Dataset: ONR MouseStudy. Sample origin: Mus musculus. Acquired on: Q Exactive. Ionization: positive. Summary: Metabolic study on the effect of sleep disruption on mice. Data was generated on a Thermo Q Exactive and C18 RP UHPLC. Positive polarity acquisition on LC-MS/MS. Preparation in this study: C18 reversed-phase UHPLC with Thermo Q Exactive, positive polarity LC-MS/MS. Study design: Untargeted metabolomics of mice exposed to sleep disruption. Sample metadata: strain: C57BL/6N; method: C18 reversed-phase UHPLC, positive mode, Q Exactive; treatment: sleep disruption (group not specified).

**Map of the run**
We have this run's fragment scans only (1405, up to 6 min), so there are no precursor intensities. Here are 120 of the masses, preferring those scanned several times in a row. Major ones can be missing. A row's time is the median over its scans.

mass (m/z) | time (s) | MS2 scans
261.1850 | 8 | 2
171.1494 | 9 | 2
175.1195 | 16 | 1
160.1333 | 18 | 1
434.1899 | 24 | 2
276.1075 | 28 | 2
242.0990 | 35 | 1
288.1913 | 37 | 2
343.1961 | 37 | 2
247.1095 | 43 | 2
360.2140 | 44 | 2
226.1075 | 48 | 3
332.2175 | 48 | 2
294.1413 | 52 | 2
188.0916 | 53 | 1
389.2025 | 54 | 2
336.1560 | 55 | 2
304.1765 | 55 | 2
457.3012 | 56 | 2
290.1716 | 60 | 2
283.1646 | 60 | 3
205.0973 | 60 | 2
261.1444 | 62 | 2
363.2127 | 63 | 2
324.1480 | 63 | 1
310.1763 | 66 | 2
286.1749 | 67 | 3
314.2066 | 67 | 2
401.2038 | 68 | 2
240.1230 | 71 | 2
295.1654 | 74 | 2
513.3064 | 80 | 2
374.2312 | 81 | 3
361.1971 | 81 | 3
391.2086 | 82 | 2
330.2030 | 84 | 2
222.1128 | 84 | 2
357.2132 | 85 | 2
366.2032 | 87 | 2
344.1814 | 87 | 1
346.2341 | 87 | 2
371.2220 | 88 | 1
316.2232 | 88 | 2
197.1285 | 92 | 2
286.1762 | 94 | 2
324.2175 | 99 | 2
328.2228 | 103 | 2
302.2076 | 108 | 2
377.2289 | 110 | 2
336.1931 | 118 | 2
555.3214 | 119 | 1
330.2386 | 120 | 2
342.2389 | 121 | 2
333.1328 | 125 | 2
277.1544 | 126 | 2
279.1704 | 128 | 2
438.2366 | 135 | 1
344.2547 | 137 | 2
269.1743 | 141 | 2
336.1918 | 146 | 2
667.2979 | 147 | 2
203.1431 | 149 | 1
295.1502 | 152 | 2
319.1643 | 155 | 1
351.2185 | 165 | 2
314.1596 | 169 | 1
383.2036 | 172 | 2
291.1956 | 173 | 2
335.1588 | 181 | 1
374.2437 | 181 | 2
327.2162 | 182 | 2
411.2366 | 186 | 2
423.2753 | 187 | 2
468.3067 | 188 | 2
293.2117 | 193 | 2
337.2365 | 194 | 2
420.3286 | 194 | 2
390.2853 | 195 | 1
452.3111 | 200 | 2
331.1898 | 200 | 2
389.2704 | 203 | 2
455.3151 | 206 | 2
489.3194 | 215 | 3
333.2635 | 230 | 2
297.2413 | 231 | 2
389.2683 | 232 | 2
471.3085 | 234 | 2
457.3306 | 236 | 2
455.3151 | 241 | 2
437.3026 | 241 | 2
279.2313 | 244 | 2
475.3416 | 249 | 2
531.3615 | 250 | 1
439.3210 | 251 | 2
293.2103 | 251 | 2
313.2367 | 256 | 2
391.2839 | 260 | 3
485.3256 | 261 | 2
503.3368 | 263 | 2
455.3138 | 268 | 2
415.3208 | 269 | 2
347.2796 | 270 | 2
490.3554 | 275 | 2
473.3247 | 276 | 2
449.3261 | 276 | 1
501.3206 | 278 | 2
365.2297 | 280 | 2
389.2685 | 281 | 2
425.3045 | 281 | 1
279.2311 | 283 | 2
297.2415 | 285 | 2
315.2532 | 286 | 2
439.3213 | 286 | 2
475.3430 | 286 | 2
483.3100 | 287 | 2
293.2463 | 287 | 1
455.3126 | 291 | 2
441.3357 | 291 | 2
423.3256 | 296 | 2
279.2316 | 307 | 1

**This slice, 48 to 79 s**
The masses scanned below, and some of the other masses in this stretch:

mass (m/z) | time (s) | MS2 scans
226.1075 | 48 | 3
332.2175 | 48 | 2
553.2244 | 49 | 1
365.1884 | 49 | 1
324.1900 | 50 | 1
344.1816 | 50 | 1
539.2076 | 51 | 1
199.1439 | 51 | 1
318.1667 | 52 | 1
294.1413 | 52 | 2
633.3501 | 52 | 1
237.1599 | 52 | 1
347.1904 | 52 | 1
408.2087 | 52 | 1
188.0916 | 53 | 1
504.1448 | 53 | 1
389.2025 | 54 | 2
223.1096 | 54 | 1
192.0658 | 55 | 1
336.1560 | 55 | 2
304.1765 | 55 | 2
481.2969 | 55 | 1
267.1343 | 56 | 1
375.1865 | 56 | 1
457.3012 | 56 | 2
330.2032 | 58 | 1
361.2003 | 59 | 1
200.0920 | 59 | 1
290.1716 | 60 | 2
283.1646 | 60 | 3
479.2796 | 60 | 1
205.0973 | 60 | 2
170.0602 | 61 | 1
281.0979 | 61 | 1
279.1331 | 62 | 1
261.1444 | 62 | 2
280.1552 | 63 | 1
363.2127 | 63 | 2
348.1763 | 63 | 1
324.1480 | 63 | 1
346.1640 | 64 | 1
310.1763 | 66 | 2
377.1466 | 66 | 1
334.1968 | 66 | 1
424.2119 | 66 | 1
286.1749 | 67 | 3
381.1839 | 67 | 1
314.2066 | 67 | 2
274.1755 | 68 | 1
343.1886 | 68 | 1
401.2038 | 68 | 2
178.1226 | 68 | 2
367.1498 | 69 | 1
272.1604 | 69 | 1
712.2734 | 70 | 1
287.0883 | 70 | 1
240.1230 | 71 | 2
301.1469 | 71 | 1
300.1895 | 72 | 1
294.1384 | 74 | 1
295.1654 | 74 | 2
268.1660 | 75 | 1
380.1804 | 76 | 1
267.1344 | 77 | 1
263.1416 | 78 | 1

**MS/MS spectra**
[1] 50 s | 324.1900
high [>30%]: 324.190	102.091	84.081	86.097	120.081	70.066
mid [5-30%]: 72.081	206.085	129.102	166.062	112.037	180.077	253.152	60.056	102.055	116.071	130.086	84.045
C14H27N3NaO4+; most likely C14H27N3O4 as [M+Na]+. No structure assigned.
Fragment ions:
  70.066 C4H8N+
  72.081 C4H10N+
  84.045 C4H6NO+
  84.081 C5H10N+
  86.097 C5H12N+
  102.055 C4H8NO2+
  102.091 C5H12NO+
  112.037 C3H7NNaO2+
  116.071 C5H10NO2+
  120.081 C8H10N+
  129.102 C6H13N2O+
  130.086 C6H12NO2+
  166.062 C7H8N3O2+
  253.152 C11H22N2NaO3+
  324.190 precursor

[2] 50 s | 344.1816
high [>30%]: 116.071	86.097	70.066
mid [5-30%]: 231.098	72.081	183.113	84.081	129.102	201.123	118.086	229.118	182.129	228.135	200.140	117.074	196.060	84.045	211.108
C15H26N3O6+; most likely C15H25N3O6 as [M+H]+. No structure assigned.
Possible structures for C15H25N3O6 [M+H]+ (probability):
  0.49 Ile-Asp-Pro, CCC(C)C(N)C(=O)NC(CC(=O)O)C(=O)N1CCCC1C(=O)O
  0.11 Leu-Asp-Pro, CC(C)CC(N)C(=O)NC(CC(=O)O)C(=O)N1CCCC1C(=O)O
  0.40 none of these
Fragment ions:
  70.066 C4H8N+
  72.081 C4H10N+
  84.045 C4H6NO+
  84.081 C5H10N+
  86.097 C5H12N+
  116.071 C5H10NO2+
  118.086 C5H12NO2+
  129.102 C6H13N2O+
  182.129 C9H16N3O+
  183.113 C9H15N2O2+
  196.060 C9H10NO4+
  200.140 C9H18N3O2+
  201.123 C9H17N2O3+
  211.108 C10H15N2O3+
  228.135 C10H18N3O3+
  229.118 C10H17N2O4+
  231.098 C9H15N2O5+

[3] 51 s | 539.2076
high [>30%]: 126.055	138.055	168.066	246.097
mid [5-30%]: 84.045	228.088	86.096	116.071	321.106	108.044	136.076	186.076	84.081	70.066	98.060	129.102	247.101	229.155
Level 3: C21H34N2O14 | [M+H]+ | (DAG)(NAM)-None or isomer | CC(=O)NC1C(OC2C(CO)OC(O)C(NC(C)=O)C2OC(C)C(=O)O)OC(COC(C)=O)C(O)C1O.
Fragment ions:
  84.045 C4H6NO+
  108.044 C6H6NO+
  126.055 C6H8NO2+
  138.055 C7H8NO2+
  168.066 C8H10NO3+
  228.088 C10H14NO5+
  246.097 C10H16NO6+

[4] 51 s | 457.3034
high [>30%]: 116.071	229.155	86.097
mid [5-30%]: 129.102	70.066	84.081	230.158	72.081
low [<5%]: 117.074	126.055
The ion is C22H41N4O6+.
Fragment ions:
  70.066 C4H8N+
  72.081 C4H10N+
  84.081 C5H10N+
  86.097 C5H12N+
  116.071 C5H10NO2+
  126.055 C6H8NO2+
  129.102 C6H13N2O+
  229.155 C11H21N2O3+

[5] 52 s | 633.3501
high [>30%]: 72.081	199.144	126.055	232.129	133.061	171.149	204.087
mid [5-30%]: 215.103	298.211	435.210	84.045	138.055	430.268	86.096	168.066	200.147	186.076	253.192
C27H49N6O11+; most likely C27H48N6O11 as [M+H]+. No structure assigned.
Possible structures for C27H48N6O11 [M+H]+ (probability):
  0.19 CC(=O)NC1C(NC(=O)CC(NC(=O)C(NC(=O)C(NC(=O)C(N)C(C)C)C(C)C)C(C)C)C(=O)O)OC(CO)C(O)C1O (in silico)
  0.81 none of these
Fragment ions:
  72.081 C4H10N+
  84.045 C4H6NO+
  86.096 C5H12N+
  126.055 C6H8NO2+
  133.061 C4H9N2O3+
  138.055 C7H8NO2+
  168.066 C8H10NO3+
  171.149 C9H19N2O+
  186.076 C8H12NO4+
  199.144 C10H19N2O2+
  215.103 C9H15N2O4+
  232.129 C9H18N3O4+
  253.192 C14H25N2O2+
  435.210 C17H31N4O9+

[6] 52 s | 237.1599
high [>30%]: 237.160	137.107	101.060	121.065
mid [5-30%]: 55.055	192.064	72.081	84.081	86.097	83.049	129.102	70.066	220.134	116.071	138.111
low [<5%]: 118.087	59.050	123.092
Best ion formula, uncertain: C13H21N2O2+.
Fragment ions:
  55.055 C4H7+
  59.050 C3H7O+
  70.066 C4H8N+
  72.081 C4H10N+
  83.049 C5H7O+
  84.081 C5H10N+
  86.097 C5H12N+
  101.060 C5H9O2+
  116.071 C5H10NO2+
  118.087 C5H12NO2+
  121.065 C8H9O+
  123.092 C7H11N2+
  129.102 C6H13N2O+
  137.107 C8H13N2+
  220.134 C13H18NO2+
  237.160 precursor

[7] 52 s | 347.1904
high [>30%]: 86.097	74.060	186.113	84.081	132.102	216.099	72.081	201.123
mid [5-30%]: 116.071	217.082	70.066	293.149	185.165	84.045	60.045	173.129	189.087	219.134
C14H27N4O6+; most likely C14H26N4O6 as [M+H]+. No structure assigned.
Fragment ions:
  60.045 C2H6NO+
  70.066 C4H8N+
  72.081 C4H10N+
  74.060 C3H8NO+
  84.045 C4H6NO+
  84.081 C5H10N+
  86.097 C5H12N+
  116.071 C5H10NO2+
  132.102 C6H14NO2+
  173.129 C8H17N2O2+
  185.165 C10H21N2O+
  186.113 C9H16NO3+
  189.087 C7H13N2O4+
  201.123 C9H17N2O3+
  216.099 C8H14N3O4+
  217.082 C8H13N2O5+
  219.134 C9H19N2O4+

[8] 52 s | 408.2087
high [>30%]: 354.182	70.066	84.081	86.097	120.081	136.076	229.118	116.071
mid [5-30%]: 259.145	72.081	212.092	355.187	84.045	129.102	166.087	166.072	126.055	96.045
By mass alone: 120.081 C8H10N+, 116.071 C5H10NO2+, 86.097 C5H12N+, 84.081 C5H10N+, 84.045 C4H6NO+, 72.081 C4H10N+, 70.066 C4H8N+.

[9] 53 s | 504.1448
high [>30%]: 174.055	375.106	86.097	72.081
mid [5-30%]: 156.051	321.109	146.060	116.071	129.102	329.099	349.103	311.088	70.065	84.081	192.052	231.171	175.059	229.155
Best ion formula, uncertain: C20H22N7O9+.
Fragment ions:
  70.065 C4H8N+
  72.081 C4H10N+
  84.081 C5H10N+
  86.097 C5H12N+
  116.071 C5H10NO2+
  129.102 C6H13N2O+
  146.060 C9H8NO+
  174.055 C10H8NO2+
  192.052 C7H6N5O2+
  375.106 C15H15N6O6+

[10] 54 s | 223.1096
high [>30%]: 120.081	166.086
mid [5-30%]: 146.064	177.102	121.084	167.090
Tentatively Glycyl-phenylalanine, NCC(=O)NC(Cc1ccccc1)C(=O)O or a related isomer (C11H14N2O3, [M+H]+).
Possible structures for C11H14N2O3 [M+H]+ (probability):
  0.11 Glycyl-phenylalanine, NCC(=O)NC(Cc1ccccc1)C(=O)O
  0.89 none of these
Fragment ions:
  120.081 C8H10N+
  166.086 C9H12NO2+
  177.102 C10H13N2O+

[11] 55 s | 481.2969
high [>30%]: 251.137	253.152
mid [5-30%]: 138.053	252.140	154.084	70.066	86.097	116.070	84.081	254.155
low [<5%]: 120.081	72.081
By mass alone: 116.070 C5H10NO2+, 86.097 C5H12N+, 84.081 C5H10N+, 70.066 C4H8N+.

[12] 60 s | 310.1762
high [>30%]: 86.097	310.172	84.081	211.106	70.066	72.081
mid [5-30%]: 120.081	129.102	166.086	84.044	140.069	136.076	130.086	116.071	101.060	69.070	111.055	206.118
By mass alone: 120.081 C8H10N+, 116.071 C5H10NO2+, 111.055 C5H7N2O+, 101.060 C5H9O2+, 86.097 C5H12N+, 84.081 C5H10N+, 84.044 C4H6NO+, 72.081 C4H10N+, 70.066 C4H8N+, 69.070 C5H9+.

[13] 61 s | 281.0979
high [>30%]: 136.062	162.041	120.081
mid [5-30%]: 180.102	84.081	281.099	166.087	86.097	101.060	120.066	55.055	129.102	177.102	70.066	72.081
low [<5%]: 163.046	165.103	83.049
[M+H]+ of C10H12N6O4, probably 3-hydroxy-2-(7H-purin-6-ylcarbamoylamino)butanoic acid, CC(O)C(NC(=O)Nc1ncnc2nc[nH]c12)C(=O)O.
Possible structures for C10H12N6O4 [M+H]+ (probability):
  0.72 3-hydroxy-2-(7H-purin-6-ylcarbamoylamino)butanoic acid, CC(O)C(NC(=O)Nc1ncnc2nc[nH]c12)C(=O)O
  0.28 none of these
Fragment ions:
  55.055 C4H7+
  70.066 C4H8N+
  72.081 C4H10N+
  83.049 C5H7O+
  84.081 C5H10N+
  101.060 C5H9O2+
  120.066 C4H10NO3+ from *NC(C(=O)O)C(C)O
  136.062 C5H6N5+ protonated adenine
  162.041 C6H4N5O+ from *C(=O)Nc1ncnc2nc[nH]c12
  281.099 precursor

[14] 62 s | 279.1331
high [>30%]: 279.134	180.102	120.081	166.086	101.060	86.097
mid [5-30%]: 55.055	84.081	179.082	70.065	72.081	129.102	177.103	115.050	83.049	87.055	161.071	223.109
Best ion formula, uncertain: C14H19N2O4+. Likely class: Carboxylic acids and derivatives. A better scan would help confirm this.
Fragment ions:
  55.055 C4H7+
  70.065 C4H8N+
  72.081 C4H10N+
  83.049 C5H7O+
  84.081 C5H10N+
  86.097 C5H12N+
  87.055 C3H7N2O+
  101.060 C5H9O2+
  115.050 C4H7N2O2+
  120.081 C8H10N+
  129.102 C6H13N2O+
  161.071 C9H9N2O+
  166.086 C9H12NO2+
  177.103 C10H13N2O+
  179.082 C9H11N2O2+
  180.102 C10H14NO2+
  223.109 C11H15N2O3+
  279.134 precursor

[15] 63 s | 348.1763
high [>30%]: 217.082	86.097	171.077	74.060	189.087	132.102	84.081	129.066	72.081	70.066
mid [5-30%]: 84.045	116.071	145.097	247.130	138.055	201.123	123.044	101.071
Tentatively Thr-Asp-Ile, CCC(C)C(NC(=O)C(CC(=O)O)NC(=O)C(N)C(C)O)C(=O)O or a related isomer (C14H25N3O7, [M+H]+).
Possible structures for C14H25N3O7 [M+H]+ (probability):
  0.29 Thr-Asp-Ile, CCC(C)C(NC(=O)C(CC(=O)O)NC(=O)C(N)C(C)O)C(=O)O
  0.10 Thr-Asp-Leu, CC(C)CC(NC(=O)C(CC(=O)O)NC(=O)C(N)C(C)O)C(=O)O
  0.61 none of these
Fragment ions:
  70.066 C4H8N+
  72.081 C4H10N+
  74.060 C3H8NO+
  84.045 C4H6NO+
  84.081 C5H10N+
  86.097 C5H12N+
  101.071 C4H9N2O+
  116.071 C5H10NO2+
  123.044 C7H7O2+
  129.066 C5H9N2O2+
  132.102 C6H14NO2+
  138.055 C7H8NO2+
  145.097 C6H13N2O2+
  171.077 C7H11N2O3+
  189.087 C7H13N2O4+
  201.123 C9H17N2O3+
  217.082 C8H13N2O5+
  247.130 C10H19N2O5+

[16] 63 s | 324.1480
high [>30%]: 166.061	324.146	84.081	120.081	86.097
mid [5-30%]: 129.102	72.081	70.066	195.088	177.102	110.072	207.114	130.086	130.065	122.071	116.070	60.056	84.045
By mass alone: 130.065 C9H8N+, 120.081 C8H10N+, 116.070 C5H10NO2+, 86.097 C5H12N+, 84.081 C5H10N+, 84.045 C4H6NO+, 72.081 C4H10N+, 70.066 C4H8N+.

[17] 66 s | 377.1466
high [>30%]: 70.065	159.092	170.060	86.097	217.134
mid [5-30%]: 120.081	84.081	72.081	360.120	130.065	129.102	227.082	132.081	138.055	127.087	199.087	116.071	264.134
Formula candidates: C17H21N4O6+ 0.30; C18H17N8O2+ 0.09. Losses from the precursor: NH3 to 360.120. By mass alone: 159.092 C10H11N2+, 132.081 C9H10N+, 130.065 C9H8N+, 120.081 C8H10N+, 116.071 C5H10NO2+, 86.097 C5H12N+, 84.081 C5H10N+, 72.081 C4H10N+, 70.065 C4H8N+.

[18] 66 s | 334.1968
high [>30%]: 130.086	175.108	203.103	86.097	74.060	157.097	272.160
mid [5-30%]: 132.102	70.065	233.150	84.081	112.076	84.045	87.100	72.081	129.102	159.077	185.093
Tentatively Thr-Thr-Leu, CC(C)CC(NC(=O)C(NC(=O)C(N)C(C)O)C(C)O)C(=O)O or a related isomer (C14H27N3O6, [M+H]+).
Possible structures for C14H27N3O6 [M+H]+ (probability):
  0.15 Thr-Thr-Leu, CC(C)CC(NC(=O)C(NC(=O)C(N)C(C)O)C(C)O)C(=O)O
  0.11 Thr-Thr-Ile, CCC(C)C(NC(=O)C(NC(=O)C(N)C(C)O)C(C)O)C(=O)O
  0.74 none of these
Fragment ions:
  70.065 C4H8N+
  72.081 C4H10N+
  74.060 C3H8NO+
  84.045 C4H6NO+
  84.081 C5H10N+
  86.097 C5H12N+
  112.076 C6H10NO+
  129.102 C6H13N2O+
  130.086 C6H12NO2+
  132.102 C6H14NO2+
  157.097 C7H13N2O2+
  159.077 C6H11N2O3+
  175.108 C7H15N2O3+
  185.093 C8H13N2O3+
  203.103 C8H15N2O4+
  233.150 C10H21N2O4+
  272.160 C12H22N3O4+

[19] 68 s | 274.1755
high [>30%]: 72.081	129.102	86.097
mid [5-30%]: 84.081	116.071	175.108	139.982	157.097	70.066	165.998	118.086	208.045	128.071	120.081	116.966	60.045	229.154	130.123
Best ion formula, uncertain: C12H24N3O4+.
Possible structures for C12H23N3O4 [M+H]+ (probability):
  0.10 Gly-Val-Val, CC(C)C(NC(=O)C(NC(=O)CN)C(C)C)C(=O)O
  0.05 Val-Gly-Val, CC(C)C(N)C(=O)NCC(=O)NC(C(=O)O)C(C)C
  0.85 none of these
Fragment ions:
  60.045 C2H6NO+
  70.066 C4H8N+
  72.081 C4H10N+
  84.081 C5H10N+
  86.097 C5H12N+
  116.071 C5H10NO2+
  118.086 C5H12NO2+
  120.081 C8H10N+
  128.071 C6H10NO2+
  129.102 C6H13N2O+
  130.123 C7H16NO+
  157.097 C7H13N2O2+
  175.108 C7H15N2O3+
  229.154 C11H21N2O3+

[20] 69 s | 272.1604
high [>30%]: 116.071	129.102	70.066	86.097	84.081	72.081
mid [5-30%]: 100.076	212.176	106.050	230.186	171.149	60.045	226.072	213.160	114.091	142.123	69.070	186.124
C12H22N3O4+; most likely C12H21N3O4 as [M+H]+. No structure assigned.
Possible structures for C12H21N3O4 [M+H]+ (probability):
  0.08 Gly-Val-Pro, CC(C)C(NC(=O)CN)C(=O)N1CCCC1C(=O)O
  0.03 CCC(C)C(NC(N)=O)C(=O)N1CCCC1C(=O)O (in silico)
  0.89 none of these
Fragment ions:
  60.045 C2H6NO+
  69.070 C5H9+
  70.066 C4H8N+
  72.081 C4H10N+
  84.081 C5H10N+
  86.097 C5H12N+
  100.076 C5H10NO+
  106.050 C3H8NO3+
  114.091 C6H12NO+
  116.071 C5H10NO2+
  129.102 C6H13N2O+
  142.123 C8H16NO+
  171.149 C9H19N2O+
  186.124 C8H16N3O2+
  213.160 C11H21N2O2+

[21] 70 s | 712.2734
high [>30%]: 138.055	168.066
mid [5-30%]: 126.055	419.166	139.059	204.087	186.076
C28H46N3O18+; most likely C28H45N3O18 as [M+H]+. No structure assigned.
Fragment ions:
  126.055 C6H8NO2+
  138.055 C7H8NO2+
  168.066 C8H10NO3+
  186.076 C8H12NO4+
  204.087 C8H14NO5+
  419.166 C17H27N2O10+

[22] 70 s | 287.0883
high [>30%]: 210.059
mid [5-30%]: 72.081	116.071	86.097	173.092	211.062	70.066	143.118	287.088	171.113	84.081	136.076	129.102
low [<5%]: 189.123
Formula candidates: C12H19N2O2S2+ 0.48. By mass alone: 116.071 C5H10NO2+, 86.097 C5H12N+, 84.081 C5H10N+, 72.081 C4H10N+, 70.066 C4H8N+.

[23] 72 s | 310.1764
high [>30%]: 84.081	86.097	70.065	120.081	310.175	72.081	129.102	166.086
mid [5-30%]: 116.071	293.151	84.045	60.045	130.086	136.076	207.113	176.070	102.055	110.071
Best ion formula, uncertain: C15H24N3O4+. Another ion of the same compound would help confirm this.
Fragment ions:
  60.045 C2H6NO+
  70.065 C4H8N+
  72.081 C4H10N+
  84.045 C4H6NO+
  84.081 C5H10N+
  86.097 C5H12N+
  102.055 C4H8NO2+
  110.071 C5H8N3+
  116.071 C5H10NO2+
  120.081 C8H10N+
  129.102 C6H13N2O+
  130.086 C6H12NO2+
  136.076 C8H10NO+
  166.086 C9H12NO2+
  176.070 C10H10NO2+
  207.113 C11H15N2O2+
  293.151 C15H21N2O4+
  310.175 precursor

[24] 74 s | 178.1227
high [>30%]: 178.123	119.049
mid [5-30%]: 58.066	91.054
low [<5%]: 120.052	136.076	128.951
The ion is C11H16NO+.
Possible structures for C11H16NO [M]+ (probability):
  0.18 (3-formylphenyl)methyl-trimethylazanium, C[N+](C)(C)Cc1cccc(C=O)c1
  0.18 (2-formylphenyl)methyl-trimethylazanium, C[N+](C)(C)Cc1ccccc1C=O
  0.16 trimethyl(phenacyl)azanium, C[N+](C)(C)CC(=O)c1ccccc1
  0.04 (4-formylphenyl)methyl-trimethylazanium, C[N+](C)(C)Cc1ccc(C=O)cc1
  0.44 none of these
Fragment ions:
  58.066 C3H8N+
  91.054 C7H7+
  119.049 C8H7O+
  136.076 C8H10NO+
  178.123 precursor

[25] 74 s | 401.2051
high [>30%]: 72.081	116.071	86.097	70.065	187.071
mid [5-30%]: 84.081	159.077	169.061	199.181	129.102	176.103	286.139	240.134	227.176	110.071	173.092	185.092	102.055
C17H29N4O7+; most likely C17H28N4O7 as [M+H]+. No structure assigned.
Possible structures for C17H28N4O7 [M+H]+ (probability):
  0.19 CC(C)C(NC(=O)CNC(=O)C(N)CCC(=O)O)C(=O)N1CCCC1C(=O)O (in silico)
  0.81 none of these
Fragment ions:
  70.065 C4H8N+
  72.081 C4H10N+
  84.081 C5H10N+
  86.097 C5H12N+
  102.055 C4H8NO2+
  110.071 C5H8N3+
  116.071 C5H10NO2+
  129.102 C6H13N2O+
  159.077 C6H11N2O3+
  169.061 C7H9N2O3+
  173.092 C7H13N2O3+
  176.103 C6H14N3O3+
  185.092 C8H13N2O3+
  187.071 C7H11N2O4+
  199.181 C11H23N2O+
  227.176 C12H23N2O2+
  240.134 C11H18N3O3+
  286.139 C12H20N3O5+

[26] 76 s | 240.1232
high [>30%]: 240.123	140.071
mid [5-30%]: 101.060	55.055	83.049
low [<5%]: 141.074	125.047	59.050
The ion is C12H18NO4+.
Possible structures for C12H17NO4 [M+H]+ (probability):
  0.17 CCc1c(O)c(=O)ccn1CCCCC(=O)O (in silico)
  0.83 none of these
Fragment ions:
  55.055 C4H7+
  59.050 C3H7O+
  83.049 C5H7O+
  101.060 C5H9O2+
  140.071 C7H10NO2+
  240.123 precursor

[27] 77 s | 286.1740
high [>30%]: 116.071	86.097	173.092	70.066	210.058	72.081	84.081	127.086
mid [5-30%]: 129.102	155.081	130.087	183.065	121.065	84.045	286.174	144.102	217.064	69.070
Best ion formula, uncertain: C13H24N3O4+. A better scan would help confirm this.
Possible structures for C13H23N3O4 [M+H]+ (probability):
  0.21 Gly-Ile-Pro, CCC(C)C(NC(=O)CN)C(=O)N1CCCC1C(=O)O
  0.79 none of these
Fragment ions:
  69.070 C5H9+
  70.066 C4H8N+
  72.081 C4H10N+
  84.045 C4H6NO+
  84.081 C5H10N+
  86.097 C5H12N+
  116.071 C5H10NO2+
  121.065 C8H9O+
  127.086 C6H11N2O+
  129.102 C6H13N2O+
  130.087 C6H12NO2+
  144.102 C7H14NO2+
  155.081 C7H11N2O2+
  173.092 C7H13N2O3+
  183.065 C9H11O4+
  286.174 precursor

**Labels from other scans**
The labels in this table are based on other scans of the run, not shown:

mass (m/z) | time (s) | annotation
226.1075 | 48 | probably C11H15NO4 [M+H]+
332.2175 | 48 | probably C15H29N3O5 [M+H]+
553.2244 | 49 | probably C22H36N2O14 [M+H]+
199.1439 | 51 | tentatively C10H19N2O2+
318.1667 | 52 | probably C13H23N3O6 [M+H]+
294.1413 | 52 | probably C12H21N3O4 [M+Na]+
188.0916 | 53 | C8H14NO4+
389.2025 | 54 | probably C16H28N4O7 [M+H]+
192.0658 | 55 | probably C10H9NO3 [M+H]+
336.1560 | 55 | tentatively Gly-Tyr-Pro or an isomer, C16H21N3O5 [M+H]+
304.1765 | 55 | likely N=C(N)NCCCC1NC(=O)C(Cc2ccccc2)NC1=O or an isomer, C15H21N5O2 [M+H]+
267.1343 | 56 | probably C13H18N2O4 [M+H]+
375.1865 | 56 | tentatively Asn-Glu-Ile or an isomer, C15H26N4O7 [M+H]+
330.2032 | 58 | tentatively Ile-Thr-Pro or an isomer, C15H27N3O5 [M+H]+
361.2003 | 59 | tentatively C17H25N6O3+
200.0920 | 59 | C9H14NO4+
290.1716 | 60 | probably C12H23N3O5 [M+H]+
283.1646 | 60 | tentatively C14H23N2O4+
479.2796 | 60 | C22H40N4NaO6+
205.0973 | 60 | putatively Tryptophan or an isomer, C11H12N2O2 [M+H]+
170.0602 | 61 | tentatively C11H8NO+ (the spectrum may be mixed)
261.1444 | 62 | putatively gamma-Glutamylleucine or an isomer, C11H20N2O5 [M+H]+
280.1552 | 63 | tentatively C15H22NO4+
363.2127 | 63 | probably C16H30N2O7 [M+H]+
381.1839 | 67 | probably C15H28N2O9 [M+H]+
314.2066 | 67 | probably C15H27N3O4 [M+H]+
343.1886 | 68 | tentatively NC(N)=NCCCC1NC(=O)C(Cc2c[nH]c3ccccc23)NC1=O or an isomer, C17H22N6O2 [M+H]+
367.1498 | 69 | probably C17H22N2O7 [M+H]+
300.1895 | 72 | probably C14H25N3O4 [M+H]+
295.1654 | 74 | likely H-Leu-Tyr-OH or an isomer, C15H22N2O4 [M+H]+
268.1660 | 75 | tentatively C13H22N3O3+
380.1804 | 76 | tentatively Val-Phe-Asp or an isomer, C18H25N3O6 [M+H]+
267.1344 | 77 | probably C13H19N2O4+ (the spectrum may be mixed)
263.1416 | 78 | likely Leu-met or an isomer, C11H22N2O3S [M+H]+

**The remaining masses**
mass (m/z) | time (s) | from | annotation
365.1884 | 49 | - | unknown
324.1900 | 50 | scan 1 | probably C14H27N3O4 [M+Na]+
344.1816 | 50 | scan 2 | probably C15H25N3O6 [M+H]+
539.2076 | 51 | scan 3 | tentatively (DAG)(NAM)-None or an isomer, C21H34N2O14 [M+H]+
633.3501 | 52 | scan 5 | probably C27H48N6O11 [M+H]+
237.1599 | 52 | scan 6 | tentatively C13H21N2O2+
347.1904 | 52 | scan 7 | probably C14H26N4O6 [M+H]+
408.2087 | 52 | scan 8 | unknown
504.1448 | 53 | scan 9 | tentatively C20H22N7O9+
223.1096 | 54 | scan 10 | tentatively Glycyl-phenylalanine or an isomer, C11H14N2O3 [M+H]+
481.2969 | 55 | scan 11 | unknown
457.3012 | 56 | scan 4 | C22H41N4O6+
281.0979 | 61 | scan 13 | likely 3-hydroxy-2-(7H-purin-6-ylcarbamoylamino)butanoic acid, C10H12N6O4 [M+H]+
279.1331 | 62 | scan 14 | tentatively C14H19N2O4+
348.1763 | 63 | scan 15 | tentatively Thr-Asp-Ile or an isomer, C14H25N3O7 [M+H]+
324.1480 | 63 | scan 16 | unknown
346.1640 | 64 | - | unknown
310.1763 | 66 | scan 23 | tentatively C15H24N3O4+
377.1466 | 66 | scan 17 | unknown
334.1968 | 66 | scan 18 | tentatively Thr-Thr-Leu or an isomer, C14H27N3O6 [M+H]+
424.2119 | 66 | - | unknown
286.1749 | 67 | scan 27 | tentatively C13H24N3O4+
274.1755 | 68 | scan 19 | tentatively C12H24N3O4+
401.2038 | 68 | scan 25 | probably C17H28N4O7 [M+H]+
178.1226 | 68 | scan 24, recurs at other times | C11H16NO+ (perhaps background, or a peak's tail)
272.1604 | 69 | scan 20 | probably C12H21N3O4 [M+H]+
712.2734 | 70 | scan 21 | probably C28H45N3O18 [M+H]+
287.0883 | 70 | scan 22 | unknown
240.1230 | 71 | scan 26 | C12H18NO4+
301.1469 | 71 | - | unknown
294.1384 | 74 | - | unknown